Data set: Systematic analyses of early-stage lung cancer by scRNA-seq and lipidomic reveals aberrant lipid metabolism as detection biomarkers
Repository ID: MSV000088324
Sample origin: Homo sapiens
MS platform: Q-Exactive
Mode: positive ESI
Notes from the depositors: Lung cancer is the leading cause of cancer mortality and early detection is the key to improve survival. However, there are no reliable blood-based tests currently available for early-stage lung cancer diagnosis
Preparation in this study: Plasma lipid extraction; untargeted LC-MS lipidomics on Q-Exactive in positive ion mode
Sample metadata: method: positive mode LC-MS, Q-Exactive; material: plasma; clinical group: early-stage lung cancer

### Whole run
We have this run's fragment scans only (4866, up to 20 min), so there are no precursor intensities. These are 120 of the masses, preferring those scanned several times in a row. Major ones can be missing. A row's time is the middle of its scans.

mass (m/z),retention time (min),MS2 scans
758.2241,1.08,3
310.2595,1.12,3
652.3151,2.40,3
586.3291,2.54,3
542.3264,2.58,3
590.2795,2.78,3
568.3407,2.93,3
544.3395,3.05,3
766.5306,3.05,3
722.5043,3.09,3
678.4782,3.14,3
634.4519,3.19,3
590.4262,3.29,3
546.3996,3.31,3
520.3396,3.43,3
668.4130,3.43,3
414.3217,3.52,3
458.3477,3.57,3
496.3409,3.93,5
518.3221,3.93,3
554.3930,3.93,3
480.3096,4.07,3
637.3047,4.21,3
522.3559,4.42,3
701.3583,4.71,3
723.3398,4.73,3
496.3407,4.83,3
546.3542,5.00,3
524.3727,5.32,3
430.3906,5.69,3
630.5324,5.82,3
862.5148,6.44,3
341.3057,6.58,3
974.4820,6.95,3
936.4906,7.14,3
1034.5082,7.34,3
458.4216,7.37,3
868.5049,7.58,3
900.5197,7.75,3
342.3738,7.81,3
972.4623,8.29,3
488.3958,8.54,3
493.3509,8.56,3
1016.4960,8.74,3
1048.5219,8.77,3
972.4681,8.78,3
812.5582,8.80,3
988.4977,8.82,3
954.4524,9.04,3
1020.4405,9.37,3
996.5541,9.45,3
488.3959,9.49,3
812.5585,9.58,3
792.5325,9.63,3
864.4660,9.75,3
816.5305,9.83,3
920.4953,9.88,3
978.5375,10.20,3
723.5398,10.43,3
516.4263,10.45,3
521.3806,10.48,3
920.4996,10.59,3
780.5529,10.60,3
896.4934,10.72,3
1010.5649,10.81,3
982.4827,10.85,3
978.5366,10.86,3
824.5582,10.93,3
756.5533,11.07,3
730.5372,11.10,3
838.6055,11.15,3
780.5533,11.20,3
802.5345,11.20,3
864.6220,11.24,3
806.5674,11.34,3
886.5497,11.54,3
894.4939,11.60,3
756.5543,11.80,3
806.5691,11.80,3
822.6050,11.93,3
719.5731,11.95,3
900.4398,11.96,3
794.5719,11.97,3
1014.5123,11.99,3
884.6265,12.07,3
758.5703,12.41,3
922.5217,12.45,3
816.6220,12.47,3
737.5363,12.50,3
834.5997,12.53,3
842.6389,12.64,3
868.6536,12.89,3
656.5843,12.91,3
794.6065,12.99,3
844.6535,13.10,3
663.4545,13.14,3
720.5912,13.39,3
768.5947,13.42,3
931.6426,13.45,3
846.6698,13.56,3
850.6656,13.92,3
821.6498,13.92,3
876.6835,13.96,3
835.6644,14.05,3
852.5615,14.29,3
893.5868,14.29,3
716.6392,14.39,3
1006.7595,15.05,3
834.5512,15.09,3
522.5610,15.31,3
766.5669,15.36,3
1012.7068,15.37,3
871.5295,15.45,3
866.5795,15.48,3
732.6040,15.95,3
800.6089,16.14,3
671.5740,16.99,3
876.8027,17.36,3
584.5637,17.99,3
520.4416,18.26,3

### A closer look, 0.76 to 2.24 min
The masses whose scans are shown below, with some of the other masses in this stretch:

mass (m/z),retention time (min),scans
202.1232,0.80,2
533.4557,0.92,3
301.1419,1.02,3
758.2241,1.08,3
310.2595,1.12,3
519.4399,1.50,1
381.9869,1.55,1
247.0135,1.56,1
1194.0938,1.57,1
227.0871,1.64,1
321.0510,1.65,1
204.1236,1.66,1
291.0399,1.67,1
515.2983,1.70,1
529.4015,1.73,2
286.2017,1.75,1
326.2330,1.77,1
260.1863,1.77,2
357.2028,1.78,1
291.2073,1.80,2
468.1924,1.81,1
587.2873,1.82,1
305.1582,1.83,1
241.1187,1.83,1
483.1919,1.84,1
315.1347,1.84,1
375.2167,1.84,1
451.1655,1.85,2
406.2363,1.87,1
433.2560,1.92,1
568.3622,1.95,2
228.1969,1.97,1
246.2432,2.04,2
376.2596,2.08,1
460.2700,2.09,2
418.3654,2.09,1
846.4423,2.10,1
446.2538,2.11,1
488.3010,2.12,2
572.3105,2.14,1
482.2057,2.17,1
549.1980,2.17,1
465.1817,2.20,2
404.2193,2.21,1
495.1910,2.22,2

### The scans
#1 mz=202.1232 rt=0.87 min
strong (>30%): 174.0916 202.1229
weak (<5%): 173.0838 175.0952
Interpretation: Tentatively 6-ethoxy-2,4-dimethylquinoline, CCOc1ccc2nc(C)cc(C)c2c1 (C13H15NO, [M+H]+).
Fragment ions: 202.1229 C13H16NO+ (precursor) | 174.0916 C11H12NO+
Ranked candidates for C13H15NO [M+H]+: 6-ethoxy-2,4-dimethylquinoline, CCOc1ccc2nc(C)cc(C)c2c1 (0.66) | not listed (0.34)

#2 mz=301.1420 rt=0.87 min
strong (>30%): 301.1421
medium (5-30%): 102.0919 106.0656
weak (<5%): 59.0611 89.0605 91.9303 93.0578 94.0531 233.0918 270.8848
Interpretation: Low-mass fragments fit 106.0656 C7H8N+, 89.0605 C4H9O2+, 59.0611 C2H7N2+. Commonly read as 89.0605 (polyethylene glycol unit), though other structures fit.

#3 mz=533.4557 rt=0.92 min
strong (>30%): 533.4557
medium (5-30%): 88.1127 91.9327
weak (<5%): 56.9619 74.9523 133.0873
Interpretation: The ion is C32H62NaO4+. This ion alone may not settle the call.

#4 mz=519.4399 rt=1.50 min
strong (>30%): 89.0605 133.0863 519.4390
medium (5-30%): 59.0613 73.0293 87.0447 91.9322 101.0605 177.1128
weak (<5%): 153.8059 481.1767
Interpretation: C31H60NaO4+; most likely C31H60O4 as [M+Na]+. No structure assigned. Class: Fatty Acyls. This ion alone may not settle the call.
Fragment ions: 519.4390 C31H60NaO4+ (precursor) | 101.0605 C5H9O2+ | 87.0447 C4H7O2+ | 73.0293 C3H5O2+

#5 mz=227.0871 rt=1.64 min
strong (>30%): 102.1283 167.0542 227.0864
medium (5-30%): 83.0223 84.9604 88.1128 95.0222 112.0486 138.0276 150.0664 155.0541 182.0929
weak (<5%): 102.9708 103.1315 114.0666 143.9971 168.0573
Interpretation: C5H12N6NaO3+; most likely C5H12N6O3 as [M+Na]+. No structure assigned.
Fragment ions: 227.0864 C5H12N6NaO3+ (precursor) | 167.0542 C4H8N4NaO2+ | 138.0276 C3H5N3NaO2+ | 114.0666 C4H8N3O+ | 95.0222 C2H4N2NaO+
Ranked candidates for C5H12N6O3 [M+Na]+: Dimethylene triurea, NC(=O)NCNC(=O)NCNC(N)=O (0.41) | not listed (0.59)

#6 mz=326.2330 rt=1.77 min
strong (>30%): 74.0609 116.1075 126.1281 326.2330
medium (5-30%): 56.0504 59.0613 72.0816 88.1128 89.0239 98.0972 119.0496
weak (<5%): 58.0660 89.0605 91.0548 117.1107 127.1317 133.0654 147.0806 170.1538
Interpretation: C18H31NO4, [M+H]+: Bisoprolol or an isomer (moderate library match). CC(C)NCC(O)COc1ccc(COCCOC(C)C)cc1. Compound class: Benzenoids > Benzene and substituted derivatives.
Fragment ions: 326.2330 C18H32NO4+ (precursor) | 147.0806 C10H11O+ | 133.0654 C9H9O+ | 119.0496 C8H7O+ | 116.1075 C6H14NO+ | 98.0972 C6H12N+ | 91.0548 C7H7+ | 74.0609 C3H8NO+ | 72.0816 C4H10N+ | 58.0660 C3H8N+ | 56.0504 C3H6N+

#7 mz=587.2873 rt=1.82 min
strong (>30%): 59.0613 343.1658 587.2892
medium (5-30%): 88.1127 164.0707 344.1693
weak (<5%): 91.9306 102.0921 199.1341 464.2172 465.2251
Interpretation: C33H39N4O6+; most likely C33H38N4O6 as [M+H]+. No structure assigned. Class: Tetrapyrroles and derivatives.
Fragment ions: 587.2892 C33H39N4O6+ (precursor) | 464.2172 C26H30N3O5+ | 164.0707 C9H10NO2+ | 102.0921 C5H12NO+ | 88.1127 C5H14N+ | 59.0613 C2H7N2+
Ranked candidates for C33H38N4O6 [M+H]+: C=CC1=C(C)C(Cc2[nH]c(C=C3N=C(CC4NC(=O)C(C)=C4C=C)C(C)=C3CCC(=O)O)c(CCC(=O)O)c2C)NC1=O (in silico) (0.13) | not listed (0.87)

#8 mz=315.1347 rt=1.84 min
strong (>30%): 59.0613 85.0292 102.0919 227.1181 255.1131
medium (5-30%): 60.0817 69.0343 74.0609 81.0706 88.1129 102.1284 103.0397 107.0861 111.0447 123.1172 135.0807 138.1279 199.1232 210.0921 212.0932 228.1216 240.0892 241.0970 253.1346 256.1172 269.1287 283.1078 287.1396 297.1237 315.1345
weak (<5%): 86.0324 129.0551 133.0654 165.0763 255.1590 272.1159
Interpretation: The ion is C17H19N2O4+.
Fragment ions: 315.1345 C17H19N2O4+ (precursor) | 297.1237 C17H17N2O3+ | 287.1396 C16H19N2O3+ | 283.1078 C16H15N2O3+ | 269.1287 C16H17N2O2+ | 255.1131 C15H15N2O2+ | 253.1346 C16H17N2O+ | 241.0970 C14H13N2O2+ | 227.1181 C14H15N2O+ | 212.0932 C10H14NO4+ | 210.0921 C14H12NO+ | 199.1232 C13H15N2+ | 135.0807 C9H11O+ | 133.0654 C9H9O+ | 129.0551 C6H9O3+ | 123.1172 C9H15+ | 111.0447 C6H7O2+ | 107.0861 C8H11+ | 103.0397 C4H7O3+ | 102.0919 C5H12NO+ | 85.0292 C4H5O2+ | 81.0706 C6H9+ | 74.0609 C3H8NO+ | 69.0343 C4H5O+ | 60.0817 C3H10N+ | 59.0613 C2H7N2+

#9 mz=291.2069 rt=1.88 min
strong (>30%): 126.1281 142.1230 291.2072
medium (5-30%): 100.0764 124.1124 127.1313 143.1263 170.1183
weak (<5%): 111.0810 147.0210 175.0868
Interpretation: C17H27N2O2+; most likely C17H26N2O2 as [M+H]+. No structure assigned.
Fragment ions: 291.2072 C17H27N2O2+ (precursor) | 175.0868 C10H11N2O+ | 170.1183 C9H16NO2+ | 142.1230 C8H16NO+ | 126.1281 C8H16N+ | 124.1124 C8H14N+ | 100.0764 C5H10NO+

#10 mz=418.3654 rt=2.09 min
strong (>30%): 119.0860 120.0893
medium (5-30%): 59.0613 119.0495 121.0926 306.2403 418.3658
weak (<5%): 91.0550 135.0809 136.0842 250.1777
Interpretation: Low-mass fragments fit 119.0860 C9H11+, 59.0613 C2H7N2+. Formula candidates: C22H48N3O4+ 0.26.

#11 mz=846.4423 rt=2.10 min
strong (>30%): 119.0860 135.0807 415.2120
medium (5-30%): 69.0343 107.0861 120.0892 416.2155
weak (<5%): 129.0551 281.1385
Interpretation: Low-mass fragments fit 119.0860 C9H11+, 107.0861 C8H11+.

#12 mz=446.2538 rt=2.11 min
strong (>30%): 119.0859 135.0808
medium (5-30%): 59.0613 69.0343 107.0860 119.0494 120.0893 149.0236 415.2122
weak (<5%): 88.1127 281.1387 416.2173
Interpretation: C25H36NO6+; most likely C25H32O6 as [M+NH4]+. No structure assigned.
Fragment ions: 415.2122 C24H31O6+ | 281.1387 C15H21O5+ | 149.0236 C8H5O3+ | 135.0808 C9H11O+ | 119.0859 C9H11+ | 119.0494 C8H7O+ | 107.0860 C8H11+ | 69.0343 C4H5O+
Ranked candidates for C25H32O6 [M+NH4]+: Cc1ccc(C2OC(C(O)CO)C3OC(c4ccc(C)c(C)c4)OC(C)C3O2)cc1C (0.13) | Cc1ccc(C2OC3COC(c4ccc(C(C)C)cc4)OC3C(C(O)CO)O2)cc1C (0.09) | Cc1ccc(C2OCC3OC(c4ccc(C(C)C)cc4)OC(C(O)CO)C3O2)cc1C (0.05) | not listed (0.73)

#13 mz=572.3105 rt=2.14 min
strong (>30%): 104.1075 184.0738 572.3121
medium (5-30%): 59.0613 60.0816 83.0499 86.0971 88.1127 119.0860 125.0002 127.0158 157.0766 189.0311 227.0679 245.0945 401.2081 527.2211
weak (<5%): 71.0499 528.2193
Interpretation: Low-mass fragments fit 119.0860 C9H11+, 104.1075 C5H14NO+, 88.1127 C5H14N+, 86.0971 C5H12N+, 60.0816 C3H10N+, 59.0613 C2H7N2+. Commonly read as 104.1075 (choline), though other structures fit.

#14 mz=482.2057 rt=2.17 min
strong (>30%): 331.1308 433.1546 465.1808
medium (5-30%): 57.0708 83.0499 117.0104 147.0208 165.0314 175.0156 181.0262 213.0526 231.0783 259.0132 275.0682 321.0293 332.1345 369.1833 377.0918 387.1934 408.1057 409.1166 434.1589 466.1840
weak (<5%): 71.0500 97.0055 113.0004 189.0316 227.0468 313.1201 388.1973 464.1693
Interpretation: Ion formula probably C20H38NO8P2+.
Fragment ions: 465.1808 C20H35O8P2+ | 433.1546 C19H31O7P2+ | 409.1166 C16H27O8P2+ | 369.1833 C19H30O5P+ | 313.1201 C15H22O5P+ | 259.0132 C6H13O7P2+ | 231.0783 C10H16O4P+ | 227.0468 C10H12O4P+ | 181.0262 C5H10O5P+ | 175.0156 C6H8O4P+ | 165.0314 C5H10O4P+ | 147.0208 C5H8O3P+ | 83.0499 C5H7O+ | 57.0708 C4H9+

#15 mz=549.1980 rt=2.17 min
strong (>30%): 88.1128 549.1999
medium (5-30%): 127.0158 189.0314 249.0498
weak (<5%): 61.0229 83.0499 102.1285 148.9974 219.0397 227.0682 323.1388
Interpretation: Ion formula probably C22H40NaO10P2+. This ion alone may not settle the call.

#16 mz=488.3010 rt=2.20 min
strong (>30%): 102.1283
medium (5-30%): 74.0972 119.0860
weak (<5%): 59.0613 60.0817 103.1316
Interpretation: Low-mass fragments fit 119.0860 C9H11+, 102.1283 C6H16N+, 74.0972 C4H12N+.

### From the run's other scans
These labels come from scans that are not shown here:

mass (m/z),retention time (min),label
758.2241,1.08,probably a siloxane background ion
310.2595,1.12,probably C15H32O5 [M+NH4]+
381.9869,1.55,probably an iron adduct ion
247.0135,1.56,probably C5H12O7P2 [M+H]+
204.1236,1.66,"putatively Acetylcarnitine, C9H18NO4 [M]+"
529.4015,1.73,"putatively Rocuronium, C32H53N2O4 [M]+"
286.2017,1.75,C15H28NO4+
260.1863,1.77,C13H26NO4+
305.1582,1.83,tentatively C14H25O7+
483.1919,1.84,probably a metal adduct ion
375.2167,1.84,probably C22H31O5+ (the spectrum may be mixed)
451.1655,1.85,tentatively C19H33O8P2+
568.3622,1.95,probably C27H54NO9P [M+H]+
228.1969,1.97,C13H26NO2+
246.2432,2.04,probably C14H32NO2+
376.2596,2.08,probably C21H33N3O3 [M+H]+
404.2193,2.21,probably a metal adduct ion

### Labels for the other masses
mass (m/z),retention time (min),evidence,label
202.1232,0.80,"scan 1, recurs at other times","tentatively 6-ethoxy-2,4-dimethylquinoline, C13H15NO [M+H]+ (perhaps background, or a peak's tail)"
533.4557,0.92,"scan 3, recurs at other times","probably C32H62NaO4+ (perhaps background, or a peak's tail)"
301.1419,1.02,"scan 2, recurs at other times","unlabelled (perhaps background, or a peak's tail)"
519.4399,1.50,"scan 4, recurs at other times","probably C31H60O4 [M+Na]+ (perhaps background, or a peak's tail)"
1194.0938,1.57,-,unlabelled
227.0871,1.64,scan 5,probably C5H12N6O3 [M+Na]+
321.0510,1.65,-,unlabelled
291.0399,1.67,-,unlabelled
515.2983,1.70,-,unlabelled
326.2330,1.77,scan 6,"tentatively Bisoprolol or an isomer, C18H31NO4 [M+H]+"
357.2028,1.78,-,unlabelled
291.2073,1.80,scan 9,probably C17H26N2O2 [M+H]+
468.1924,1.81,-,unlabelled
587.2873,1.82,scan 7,probably C33H38N4O6 [M+H]+
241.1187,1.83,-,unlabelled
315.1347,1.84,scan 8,C17H19N2O4+
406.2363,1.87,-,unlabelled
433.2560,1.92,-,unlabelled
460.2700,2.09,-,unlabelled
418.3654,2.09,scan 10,unlabelled
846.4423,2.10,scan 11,unlabelled
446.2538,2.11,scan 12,probably C25H32O6 [M+NH4]+
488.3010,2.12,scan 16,unlabelled
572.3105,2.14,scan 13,unlabelled
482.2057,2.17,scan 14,tentatively C20H38NO8P2+
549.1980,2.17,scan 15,tentatively C22H40NaO10P2+
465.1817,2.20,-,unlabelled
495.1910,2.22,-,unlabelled